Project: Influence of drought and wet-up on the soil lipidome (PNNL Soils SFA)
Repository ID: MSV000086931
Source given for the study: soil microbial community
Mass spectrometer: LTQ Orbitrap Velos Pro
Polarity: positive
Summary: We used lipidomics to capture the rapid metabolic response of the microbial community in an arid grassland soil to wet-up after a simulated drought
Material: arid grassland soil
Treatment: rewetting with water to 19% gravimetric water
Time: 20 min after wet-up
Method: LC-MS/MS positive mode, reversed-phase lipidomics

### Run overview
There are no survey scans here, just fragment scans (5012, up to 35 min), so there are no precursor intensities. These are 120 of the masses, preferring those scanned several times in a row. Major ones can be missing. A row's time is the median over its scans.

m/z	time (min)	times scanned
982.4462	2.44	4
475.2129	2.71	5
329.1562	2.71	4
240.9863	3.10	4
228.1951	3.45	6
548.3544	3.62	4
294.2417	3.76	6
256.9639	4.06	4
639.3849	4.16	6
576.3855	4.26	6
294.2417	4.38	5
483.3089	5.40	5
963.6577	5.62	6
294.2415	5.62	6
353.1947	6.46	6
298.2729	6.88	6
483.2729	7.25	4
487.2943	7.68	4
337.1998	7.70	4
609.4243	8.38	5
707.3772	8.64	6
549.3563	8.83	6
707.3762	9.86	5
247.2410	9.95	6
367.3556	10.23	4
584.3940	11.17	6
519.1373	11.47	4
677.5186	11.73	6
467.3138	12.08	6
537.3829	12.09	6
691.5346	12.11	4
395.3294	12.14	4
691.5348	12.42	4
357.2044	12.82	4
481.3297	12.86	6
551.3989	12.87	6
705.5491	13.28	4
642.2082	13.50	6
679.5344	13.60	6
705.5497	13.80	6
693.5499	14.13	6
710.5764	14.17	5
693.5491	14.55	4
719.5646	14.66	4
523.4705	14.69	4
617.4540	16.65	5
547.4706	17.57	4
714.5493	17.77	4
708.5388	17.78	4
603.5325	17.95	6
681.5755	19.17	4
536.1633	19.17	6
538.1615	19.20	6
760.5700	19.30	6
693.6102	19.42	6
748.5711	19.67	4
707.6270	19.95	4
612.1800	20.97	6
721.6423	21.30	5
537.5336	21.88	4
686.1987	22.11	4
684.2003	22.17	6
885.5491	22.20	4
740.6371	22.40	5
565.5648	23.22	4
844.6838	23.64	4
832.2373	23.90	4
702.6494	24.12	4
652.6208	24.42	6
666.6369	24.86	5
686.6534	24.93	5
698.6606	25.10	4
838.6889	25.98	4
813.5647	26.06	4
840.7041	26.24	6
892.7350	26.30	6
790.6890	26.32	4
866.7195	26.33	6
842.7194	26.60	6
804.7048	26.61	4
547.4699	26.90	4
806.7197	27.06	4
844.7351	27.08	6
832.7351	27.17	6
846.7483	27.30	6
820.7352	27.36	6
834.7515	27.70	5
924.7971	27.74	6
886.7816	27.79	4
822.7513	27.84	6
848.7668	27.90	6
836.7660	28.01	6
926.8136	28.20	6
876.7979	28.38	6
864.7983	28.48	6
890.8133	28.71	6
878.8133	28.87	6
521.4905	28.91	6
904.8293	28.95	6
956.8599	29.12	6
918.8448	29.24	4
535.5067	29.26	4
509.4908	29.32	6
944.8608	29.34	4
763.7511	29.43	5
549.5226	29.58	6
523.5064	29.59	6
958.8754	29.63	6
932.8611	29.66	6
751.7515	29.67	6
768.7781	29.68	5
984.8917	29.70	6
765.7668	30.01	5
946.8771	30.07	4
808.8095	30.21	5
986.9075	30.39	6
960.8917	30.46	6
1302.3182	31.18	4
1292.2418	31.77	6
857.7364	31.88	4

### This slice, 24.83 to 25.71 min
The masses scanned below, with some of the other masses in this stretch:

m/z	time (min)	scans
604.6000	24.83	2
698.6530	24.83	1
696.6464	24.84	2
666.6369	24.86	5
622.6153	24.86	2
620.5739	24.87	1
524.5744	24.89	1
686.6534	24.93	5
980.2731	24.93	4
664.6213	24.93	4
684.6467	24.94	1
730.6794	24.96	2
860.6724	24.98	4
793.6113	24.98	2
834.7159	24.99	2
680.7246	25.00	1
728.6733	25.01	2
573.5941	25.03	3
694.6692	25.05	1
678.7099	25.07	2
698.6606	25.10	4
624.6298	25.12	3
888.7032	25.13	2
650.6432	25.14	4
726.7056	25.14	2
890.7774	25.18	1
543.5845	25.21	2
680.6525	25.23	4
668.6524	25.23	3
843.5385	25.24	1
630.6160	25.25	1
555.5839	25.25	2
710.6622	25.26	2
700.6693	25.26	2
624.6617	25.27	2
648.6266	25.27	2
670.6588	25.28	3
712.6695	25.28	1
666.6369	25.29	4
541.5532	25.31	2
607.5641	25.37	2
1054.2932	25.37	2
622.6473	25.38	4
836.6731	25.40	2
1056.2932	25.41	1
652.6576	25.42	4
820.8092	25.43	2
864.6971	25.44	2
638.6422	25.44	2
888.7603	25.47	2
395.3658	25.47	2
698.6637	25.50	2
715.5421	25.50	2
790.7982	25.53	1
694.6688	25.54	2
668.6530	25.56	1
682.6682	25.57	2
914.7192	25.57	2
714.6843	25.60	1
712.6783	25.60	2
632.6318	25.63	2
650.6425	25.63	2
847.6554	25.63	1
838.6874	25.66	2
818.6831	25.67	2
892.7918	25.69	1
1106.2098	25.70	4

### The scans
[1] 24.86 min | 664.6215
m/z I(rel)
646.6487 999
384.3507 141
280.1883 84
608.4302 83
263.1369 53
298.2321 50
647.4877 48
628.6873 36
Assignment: Composition C42H82NO4+; not identified further. This scan alone may not settle the call.

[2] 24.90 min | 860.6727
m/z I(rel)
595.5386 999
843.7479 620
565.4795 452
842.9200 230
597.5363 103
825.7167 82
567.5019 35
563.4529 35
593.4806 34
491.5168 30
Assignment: Best ion formula, uncertain: C55H90NO6+. Much of the strong signal is not assigned to this ion.

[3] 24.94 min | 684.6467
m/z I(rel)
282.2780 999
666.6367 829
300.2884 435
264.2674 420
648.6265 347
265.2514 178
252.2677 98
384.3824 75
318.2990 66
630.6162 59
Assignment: A weak lead: Cer 42:0;O4, C42H85NO5, [M+H]+.
Fragment ions:
  252.2677: C17H34N+
  264.2674: C18H34N+
  265.2514: C18H33O+
  282.2780: C18H36NO+
  300.2884: C18H38NO2+
  318.2990: C18H40NO3+
  384.3824: C24H50NO2+
  630.6162: C42H80NO2+ (3 H2O lost)
  648.6265: C42H82NO3+ (2 H2O lost)
  666.6367: C42H84NO4+ (H2O lost)

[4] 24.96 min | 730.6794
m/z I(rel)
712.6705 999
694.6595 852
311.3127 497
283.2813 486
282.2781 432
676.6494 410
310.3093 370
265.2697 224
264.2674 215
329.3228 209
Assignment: Best ion formula, uncertain: C44H90NO6+. The selected precursor is its M+2 isotope peak.

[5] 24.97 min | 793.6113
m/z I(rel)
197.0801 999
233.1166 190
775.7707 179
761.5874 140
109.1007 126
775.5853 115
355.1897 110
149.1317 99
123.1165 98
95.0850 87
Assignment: Neutral losses: CH4O to 761.5874. Small ions: 149.1317 C11H17+, 123.1165 C9H15+, 109.1007 C8H13+, 95.0850 C7H11+. Formula: undetermined. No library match.

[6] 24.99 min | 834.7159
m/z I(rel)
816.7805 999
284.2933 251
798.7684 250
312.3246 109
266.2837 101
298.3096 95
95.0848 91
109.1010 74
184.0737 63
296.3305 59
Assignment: Small ions: 109.1010 C8H13+, 95.0848 C7H11+. Formula: undetermined. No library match.

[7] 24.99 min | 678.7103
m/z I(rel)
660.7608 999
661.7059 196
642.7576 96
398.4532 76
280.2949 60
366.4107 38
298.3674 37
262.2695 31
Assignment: Likely inorganic or metal-containing ion. This scan alone may not settle the call.

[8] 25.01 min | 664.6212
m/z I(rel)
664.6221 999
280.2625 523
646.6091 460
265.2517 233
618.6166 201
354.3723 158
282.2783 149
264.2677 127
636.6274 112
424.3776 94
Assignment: Likely the lipid Cer 42:2;O3 (C42H81NO4, [M+H]+).
Fragment ions:
  264.2677: C18H34N+
  265.2517: C18H33O+
  280.2625: C18H34NO+
  282.2783: C18H36NO+
  354.3723: C23H48NO+
  424.3776: C26H50NO3+
  618.6166: C41H80NO2+ (CH2O2 lost)
  636.6274: C41H82NO3+ (CO lost)
  646.6091: C42H80NO3+ (H2O lost)
  664.6221: precursor

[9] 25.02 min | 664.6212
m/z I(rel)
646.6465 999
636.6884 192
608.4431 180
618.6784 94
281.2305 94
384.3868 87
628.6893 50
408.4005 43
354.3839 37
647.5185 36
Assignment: Composition C42H82NO4+; not identified further. This scan alone may not settle the call. Much of the strong signal is not assigned to this ion.

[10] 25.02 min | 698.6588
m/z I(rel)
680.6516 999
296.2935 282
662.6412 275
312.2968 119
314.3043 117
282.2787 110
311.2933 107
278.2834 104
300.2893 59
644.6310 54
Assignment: A weak lead: Cer 43:0;O4, C43H87NO5, [M+H]+.
Fragment ions:
  278.2834: C19H36N+
  282.2787: C18H36NO+
  296.2935: C19H38NO+
  300.2893: C18H38NO2+
  311.2933: C20H39O2+
  314.3043: C19H40NO2+
  644.6310: C43H82NO2+ (3 H2O lost)
  662.6412: C43H84NO3+ (2 H2O lost)
  680.6516: C43H86NO4+ (H2O lost)

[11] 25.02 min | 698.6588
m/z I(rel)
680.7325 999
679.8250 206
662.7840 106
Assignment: Likely inorganic or metal-containing ion.

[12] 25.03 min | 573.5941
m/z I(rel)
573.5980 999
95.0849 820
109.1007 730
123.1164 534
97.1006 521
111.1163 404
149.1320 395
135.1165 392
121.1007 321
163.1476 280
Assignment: Ion C40H77O+, likely [M+H]+ of C40H76O; structure open.
Fragment ions:
  95.0849: C7H11+
  97.1006: C7H13+
  109.1007: C8H13+
  111.1163: C8H15+
  121.1007: C9H13+
  123.1164: C9H15+
  135.1165: C10H15+
  149.1320: C11H17+
  163.1476: C12H19+
  573.5980: precursor
Ranked candidates:
  tetraconta-16,23-dien-3-one, CCCCCCCCCCCCCCCCC=CCCCCCC=CCCCCCCCCCCCCC(=O)CC as [M+H]+, p=0.32
  CC(=CC(O)C(O)C=C(C)CCCC(C)CCCC(C)CCCC(C)C)CCCC(C)CCCC(C)CCCC(C)C as [M+H-H2O]+, p=0.07
  something else, p=0.61

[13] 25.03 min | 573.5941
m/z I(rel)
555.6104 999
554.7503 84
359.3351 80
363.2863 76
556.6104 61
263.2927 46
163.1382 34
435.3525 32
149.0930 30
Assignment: Best ion formula, uncertain: C40H77O+. This scan alone may not settle the call. Much of the strong signal is not assigned to this ion.

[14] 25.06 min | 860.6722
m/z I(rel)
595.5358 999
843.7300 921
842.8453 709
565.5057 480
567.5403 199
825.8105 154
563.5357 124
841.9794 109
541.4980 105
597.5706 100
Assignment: Best ion formula, uncertain: C55H90NO6+.

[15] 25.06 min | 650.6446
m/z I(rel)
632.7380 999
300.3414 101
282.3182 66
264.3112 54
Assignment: Composition C42H84NO3+; not identified further. This scan alone may not settle the call.

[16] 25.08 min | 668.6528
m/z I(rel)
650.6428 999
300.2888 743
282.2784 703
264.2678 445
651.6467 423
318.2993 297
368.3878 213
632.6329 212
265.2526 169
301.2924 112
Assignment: Likely the lipid Cer 42:0;O3 (C42H85NO4, [M+H]+).
Fragment ions:
  264.2678: C18H34N+
  265.2526: C18H33O+
  282.2784: C18H36NO+
  300.2888: C18H38NO2+
  318.2993: C18H40NO3+
  368.3878: C24H50NO+
  632.6329: C42H82NO2+ (2 H2O lost)
  650.6428: C42H84NO3+ (H2O lost)

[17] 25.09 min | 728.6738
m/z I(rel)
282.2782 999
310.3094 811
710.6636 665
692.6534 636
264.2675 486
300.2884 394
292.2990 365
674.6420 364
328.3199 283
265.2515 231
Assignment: A weak lead: Cer 44:0;O5, C44H89NO6, [M+H]+.
Fragment ions:
  264.2675: C18H34N+
  265.2515: C18H33O+
  282.2782: C18H36NO+
  292.2990: C20H38N+
  300.2884: C18H38NO2+
  310.3094: C20H40NO+
  328.3199: C20H42NO2+
  674.6420: C44H84NO3+ (3 H2O lost)
  692.6534: C44H86NO4+ (2 H2O lost)
  710.6636: C44H88NO5+ (H2O lost)

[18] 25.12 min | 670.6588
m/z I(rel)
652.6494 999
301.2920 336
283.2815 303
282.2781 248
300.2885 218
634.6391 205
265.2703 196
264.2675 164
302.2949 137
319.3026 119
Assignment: Composition C42H86NO4+; not identified further. The selected precursor is its M+2 isotope peak.

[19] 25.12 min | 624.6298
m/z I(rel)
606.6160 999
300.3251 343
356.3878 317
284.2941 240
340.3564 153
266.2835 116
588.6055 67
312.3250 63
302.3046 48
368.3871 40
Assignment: Ion C40H82NO3+, likely [M+H]+ of C40H81NO3; structure open. Likely class: Sphingolipids. This scan alone may not settle the call.
Fragment ions:
  266.2835: C18H36N+
  284.2941: C18H38NO+
  300.3251: C19H42NO+
  302.3046: C18H40NO2+
  312.3250: C20H42NO+
  340.3564: C22H46NO+
  356.3878: C23H50NO+
  588.6055: C40H78NO+ (2 H2O lost)
  606.6160: C40H80NO2+ (H2O lost)

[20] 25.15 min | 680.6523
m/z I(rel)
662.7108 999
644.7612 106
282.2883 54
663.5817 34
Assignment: Composition C43H86NO4+; not identified further. This scan alone may not settle the call. Much of the strong signal is not assigned to this ion.

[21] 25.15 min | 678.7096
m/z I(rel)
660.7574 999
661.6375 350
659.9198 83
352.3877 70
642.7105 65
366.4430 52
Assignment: Likely inorganic or metal-containing ion. This scan alone may not settle the call.

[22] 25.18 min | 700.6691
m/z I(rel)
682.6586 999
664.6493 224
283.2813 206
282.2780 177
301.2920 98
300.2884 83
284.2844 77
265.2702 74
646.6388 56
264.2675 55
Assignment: Composition C43H88NO5+; not identified further. The selected precursor is its M+2 isotope peak.

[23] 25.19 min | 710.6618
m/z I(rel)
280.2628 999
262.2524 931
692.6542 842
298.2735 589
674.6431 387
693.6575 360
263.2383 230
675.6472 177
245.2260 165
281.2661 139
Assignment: Ion C44H88NO5+, likely [M+H]+ of C44H87NO5; structure open.
Fragment ions:
  245.2260: C18H29+
  262.2524: C18H32N+
  280.2628: C18H34NO+
  298.2735: C18H36NO2+
  674.6431: C44H84NO3+ (2 H2O lost)
  692.6542: C44H86NO4+ (H2O lost)

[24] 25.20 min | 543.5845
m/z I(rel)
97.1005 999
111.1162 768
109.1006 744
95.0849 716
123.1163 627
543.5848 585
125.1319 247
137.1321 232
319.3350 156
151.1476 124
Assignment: Best ion formula, uncertain: C39H75+.
Fragment ions:
  95.0849: C7H11+
  97.1005: C7H13+
  109.1006: C8H13+
  111.1162: C8H15+
  123.1163: C9H15+
  125.1319: C9H17+
  137.1321: C10H17+
  151.1476: C11H19+
  319.3350: C23H43+
  543.5848: precursor

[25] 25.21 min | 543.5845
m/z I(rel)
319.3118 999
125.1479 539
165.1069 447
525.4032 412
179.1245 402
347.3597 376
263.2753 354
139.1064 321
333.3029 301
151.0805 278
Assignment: Best ion formula, uncertain: C39H75+. This scan alone may not settle the call. Much of the strong signal is not assigned to this ion.

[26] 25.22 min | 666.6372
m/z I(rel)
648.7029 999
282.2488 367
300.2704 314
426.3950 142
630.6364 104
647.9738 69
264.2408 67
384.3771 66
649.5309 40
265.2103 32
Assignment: Best ion formula, uncertain: C42H84NO4+.

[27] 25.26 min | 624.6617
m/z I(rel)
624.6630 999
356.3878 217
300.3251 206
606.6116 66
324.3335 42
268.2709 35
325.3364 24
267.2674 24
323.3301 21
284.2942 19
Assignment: Best ion formula, uncertain: C41H86NO2+. This scan alone may not settle the call.
Fragment ions:
  267.2674: C18H35O+
  284.2942: C18H38NO+
  300.3251: C19H42NO+
  323.3301: C22H43O+
  356.3878: C23H50NO+
  624.6630: precursor

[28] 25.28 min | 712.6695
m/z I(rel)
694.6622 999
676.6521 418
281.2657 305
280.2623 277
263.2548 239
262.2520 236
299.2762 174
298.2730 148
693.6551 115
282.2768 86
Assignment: Composition C44H88NO5+; not identified further. The selected precursor is its M+2 isotope peak.

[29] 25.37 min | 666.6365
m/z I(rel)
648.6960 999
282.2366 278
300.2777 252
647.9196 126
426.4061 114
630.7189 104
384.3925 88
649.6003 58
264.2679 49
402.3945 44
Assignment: Best ion formula, uncertain: C42H84NO4+.

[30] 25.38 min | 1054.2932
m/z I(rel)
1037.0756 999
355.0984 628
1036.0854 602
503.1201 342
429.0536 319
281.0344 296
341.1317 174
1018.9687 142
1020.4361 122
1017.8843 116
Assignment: Likely siloxane background ion. This scan alone may not settle the call.

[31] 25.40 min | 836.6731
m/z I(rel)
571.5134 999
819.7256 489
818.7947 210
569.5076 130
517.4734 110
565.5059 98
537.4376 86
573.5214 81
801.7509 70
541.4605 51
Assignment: Best ion formula, uncertain: C53H90NO6+.
Fragment ions:
  517.4734: C38H61+
  541.4605: C36H61O3+
  569.5076: C42H65+
  573.5214: C38H69O3+

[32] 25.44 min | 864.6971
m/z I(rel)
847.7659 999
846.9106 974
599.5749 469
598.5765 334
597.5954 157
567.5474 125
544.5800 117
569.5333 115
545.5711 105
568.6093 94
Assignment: Best ion formula, uncertain: C55H92NO6+. The selected precursor is its M+2 isotope peak.

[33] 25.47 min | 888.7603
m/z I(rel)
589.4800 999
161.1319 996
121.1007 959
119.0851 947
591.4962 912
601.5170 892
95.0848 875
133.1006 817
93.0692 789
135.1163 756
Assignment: Small ions: 161.1319 C12H17+, 135.1163 C10H15+, 133.1006 C10H13+, 121.1007 C9H13+, 119.0851 C9H11+, 95.0848 C7H11+, 93.0692 C7H9+. Formula: undetermined. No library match.

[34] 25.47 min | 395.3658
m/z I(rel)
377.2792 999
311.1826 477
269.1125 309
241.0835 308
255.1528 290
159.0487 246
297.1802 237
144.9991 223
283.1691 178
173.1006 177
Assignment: Best ion formula, uncertain: C29H47+. This scan alone may not settle the call. Much of the strong signal is not assigned to this ion.

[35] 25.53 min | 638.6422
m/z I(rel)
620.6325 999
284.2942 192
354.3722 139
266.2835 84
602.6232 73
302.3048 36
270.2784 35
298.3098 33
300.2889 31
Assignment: Likely the lipid Cer 41:0;O2 (C41H83NO3, [M+H]+).
Fragment ions:
  266.2835: C18H36N+
  284.2942: C18H38NO+
  354.3722: C23H48NO+
  602.6232: C41H80NO+ (2 H2O lost)
  620.6325: C41H82NO2+ (H2O lost)

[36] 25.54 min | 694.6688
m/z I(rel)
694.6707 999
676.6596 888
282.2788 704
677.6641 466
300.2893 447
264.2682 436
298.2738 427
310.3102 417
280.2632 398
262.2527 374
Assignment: Composition C44H88NO4+; not identified further. Likely class: Sphingolipids.
Fragment ions:
  262.2527: C18H32N+
  264.2682: C18H34N+
  280.2632: C18H34NO+
  282.2788: C18H36NO+
  298.2738: C18H36NO2+
  300.2893: C18H38NO2+
  310.3102: C20H40NO+
  676.6596: C44H86NO3+ (H2O lost)
  694.6707: precursor

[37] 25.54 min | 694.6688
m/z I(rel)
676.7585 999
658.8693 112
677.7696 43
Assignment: Composition C44H88NO4+; not identified further. This scan alone may not settle the call. Much of the strong signal is not assigned to this ion.

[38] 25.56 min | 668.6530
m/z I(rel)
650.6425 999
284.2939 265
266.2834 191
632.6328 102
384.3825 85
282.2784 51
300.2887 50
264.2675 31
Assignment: Ion C42H86NO4+, likely [M+H]+ of C42H85NO4; structure open. Likely class: Sphingolipids.
Fragment ions:
  266.2834: C18H36N+
  282.2784: C18H36NO+
  284.2939: C18H38NO+
  300.2887: C18H38NO2+
  384.3825: C24H50NO2+
  632.6328: C42H82NO2+ (2 H2O lost)
  650.6425: C42H84NO3+ (H2O lost)

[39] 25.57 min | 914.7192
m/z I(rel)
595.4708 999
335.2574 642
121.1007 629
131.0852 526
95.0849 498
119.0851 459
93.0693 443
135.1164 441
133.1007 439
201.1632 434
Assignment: triacylglycerol; TG 56:11; C59H92O6; [M+NH4]+.
Fragment ions:
  93.0693: C7H9+
  95.0849: C7H11+
  119.0851: C9H11+
  121.1007: C9H13+
  131.0852: C10H11+
  133.1007: C10H13+
  135.1164: C10H15+
  201.1632: C15H21+
  335.2574: C21H35O3+
  595.4708: C39H63O4+

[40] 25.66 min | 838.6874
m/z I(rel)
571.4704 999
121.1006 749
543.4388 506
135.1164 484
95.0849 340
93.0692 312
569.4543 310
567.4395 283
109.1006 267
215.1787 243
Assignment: Lipid: TG 50:7 (C53H88O6, [M+NH4]+).
Fragment ions:
  93.0692: C7H9+
  95.0849: C7H11+
  109.1006: C8H13+
  121.1006: C9H13+
  135.1164: C10H15+
  215.1787: C16H23+
  543.4388: C35H59O4+
  567.4395: C37H59O4+
  569.4543: C37H61O4+
  571.4704: C37H63O4+

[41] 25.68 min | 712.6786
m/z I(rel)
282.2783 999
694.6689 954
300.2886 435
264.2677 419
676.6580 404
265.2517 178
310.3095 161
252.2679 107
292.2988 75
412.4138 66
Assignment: Ion C44H90NO5+, likely [M+H]+ of C44H89NO5; structure open.
Fragment ions:
  252.2679: C17H34N+
  264.2677: C18H34N+
  265.2517: C18H33O+
  282.2783: C18H36NO+
  292.2988: C20H38N+
  300.2886: C18H38NO2+
  310.3095: C20H40NO+
  412.4138: C26H54NO2+
  676.6580: C44H86NO3+ (2 H2O lost)
  694.6689: C44H88NO4+ (H2O lost)

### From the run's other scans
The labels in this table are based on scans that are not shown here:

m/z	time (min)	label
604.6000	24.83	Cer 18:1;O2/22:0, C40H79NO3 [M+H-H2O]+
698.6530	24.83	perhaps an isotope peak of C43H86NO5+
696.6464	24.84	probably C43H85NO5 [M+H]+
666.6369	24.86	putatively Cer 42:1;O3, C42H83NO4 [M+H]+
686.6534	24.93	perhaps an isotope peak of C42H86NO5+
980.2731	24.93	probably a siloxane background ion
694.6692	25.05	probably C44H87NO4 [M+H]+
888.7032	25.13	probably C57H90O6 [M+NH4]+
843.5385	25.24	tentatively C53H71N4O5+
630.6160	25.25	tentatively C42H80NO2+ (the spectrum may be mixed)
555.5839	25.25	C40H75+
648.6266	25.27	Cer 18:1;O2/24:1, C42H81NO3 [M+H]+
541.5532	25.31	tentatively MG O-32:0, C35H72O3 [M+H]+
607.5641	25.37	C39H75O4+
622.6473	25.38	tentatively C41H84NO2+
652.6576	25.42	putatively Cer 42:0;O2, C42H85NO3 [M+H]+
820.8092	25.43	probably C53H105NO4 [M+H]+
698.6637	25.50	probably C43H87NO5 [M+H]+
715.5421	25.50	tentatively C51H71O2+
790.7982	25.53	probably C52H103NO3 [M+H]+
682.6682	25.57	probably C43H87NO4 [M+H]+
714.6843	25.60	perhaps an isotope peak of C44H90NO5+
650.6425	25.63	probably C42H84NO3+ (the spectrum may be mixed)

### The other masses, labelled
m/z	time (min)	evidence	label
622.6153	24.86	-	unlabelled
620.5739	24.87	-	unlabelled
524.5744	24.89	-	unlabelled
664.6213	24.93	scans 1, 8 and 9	likely Cer 42:2;O3, C42H81NO4 [M+H]+
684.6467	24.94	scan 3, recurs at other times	tentatively Cer 42:0;O4, C42H85NO5 [M+H]+ (perhaps background, or a peak's tail)
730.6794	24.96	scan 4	perhaps an isotope peak of C44H90NO6+
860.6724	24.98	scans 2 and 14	tentatively C55H90NO6+ (the spectrum may be mixed)
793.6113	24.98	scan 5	unlabelled
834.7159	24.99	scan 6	unlabelled
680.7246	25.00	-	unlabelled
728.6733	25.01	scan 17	tentatively Cer 44:0;O5, C44H89NO6 [M+H]+
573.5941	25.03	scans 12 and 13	probably C40H76O [M+H]+
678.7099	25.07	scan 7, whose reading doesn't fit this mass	unlabelled
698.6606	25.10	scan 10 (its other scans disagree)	tentatively Cer 43:0;O4, C43H87NO5 [M+H]+
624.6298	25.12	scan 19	probably C40H81NO3 [M+H]+
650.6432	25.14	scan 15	probably C42H84NO3+
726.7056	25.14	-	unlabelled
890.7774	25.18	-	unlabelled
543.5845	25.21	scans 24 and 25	tentatively C39H75+
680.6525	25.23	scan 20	probably C43H86NO4+ (the spectrum may be mixed)
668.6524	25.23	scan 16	likely Cer 42:0;O3, C42H85NO4 [M+H]+
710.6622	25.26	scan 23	probably C44H87NO5 [M+H]+
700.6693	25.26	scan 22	perhaps an isotope peak of C43H88NO5+
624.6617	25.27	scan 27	tentatively C41H86NO2+
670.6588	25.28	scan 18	perhaps an isotope peak of C42H86NO4+
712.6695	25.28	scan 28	perhaps an isotope peak of C44H88NO5+
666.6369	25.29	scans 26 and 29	tentatively C42H84NO4+
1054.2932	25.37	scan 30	probably a siloxane background ion
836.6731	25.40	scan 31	tentatively C53H90NO6+
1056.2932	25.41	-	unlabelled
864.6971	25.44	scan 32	perhaps an isotope peak of C55H92NO6+
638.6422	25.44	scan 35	likely Cer 41:0;O2, C41H83NO3 [M+H]+
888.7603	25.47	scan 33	unlabelled
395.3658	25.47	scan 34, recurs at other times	tentatively C29H47+ (the spectrum may be mixed) (perhaps background, or a peak's tail)
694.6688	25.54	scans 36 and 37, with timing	probably [M+H-H2O]+ of the molecule that gives 712.6783 (C44H89NO5)
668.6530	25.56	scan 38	probably C42H85NO4 [M+H]+
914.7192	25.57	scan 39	TG 56:11, C59H92O6 [M+NH4]+
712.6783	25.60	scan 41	probably C44H89NO5 [M+H]+
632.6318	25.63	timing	probably [M+H-2H2O]+ of the molecule that gives 668.6530 (C42H85NO4)
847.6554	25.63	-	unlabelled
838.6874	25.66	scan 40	TG 50:7, C53H88O6 [M+NH4]+
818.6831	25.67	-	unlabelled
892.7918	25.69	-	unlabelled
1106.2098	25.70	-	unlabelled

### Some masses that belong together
- At 25.56 min, 2 masses probably come from one molecule, C42H85NO4: 668.6530 [M+H]+ and 632.6318 [M+H-2H2O]+.
- At 25.60 min, 2 masses probably come from one molecule, C44H89NO5: 712.6783 [M+H]+ and 694.6688 [M+H-H2O]+.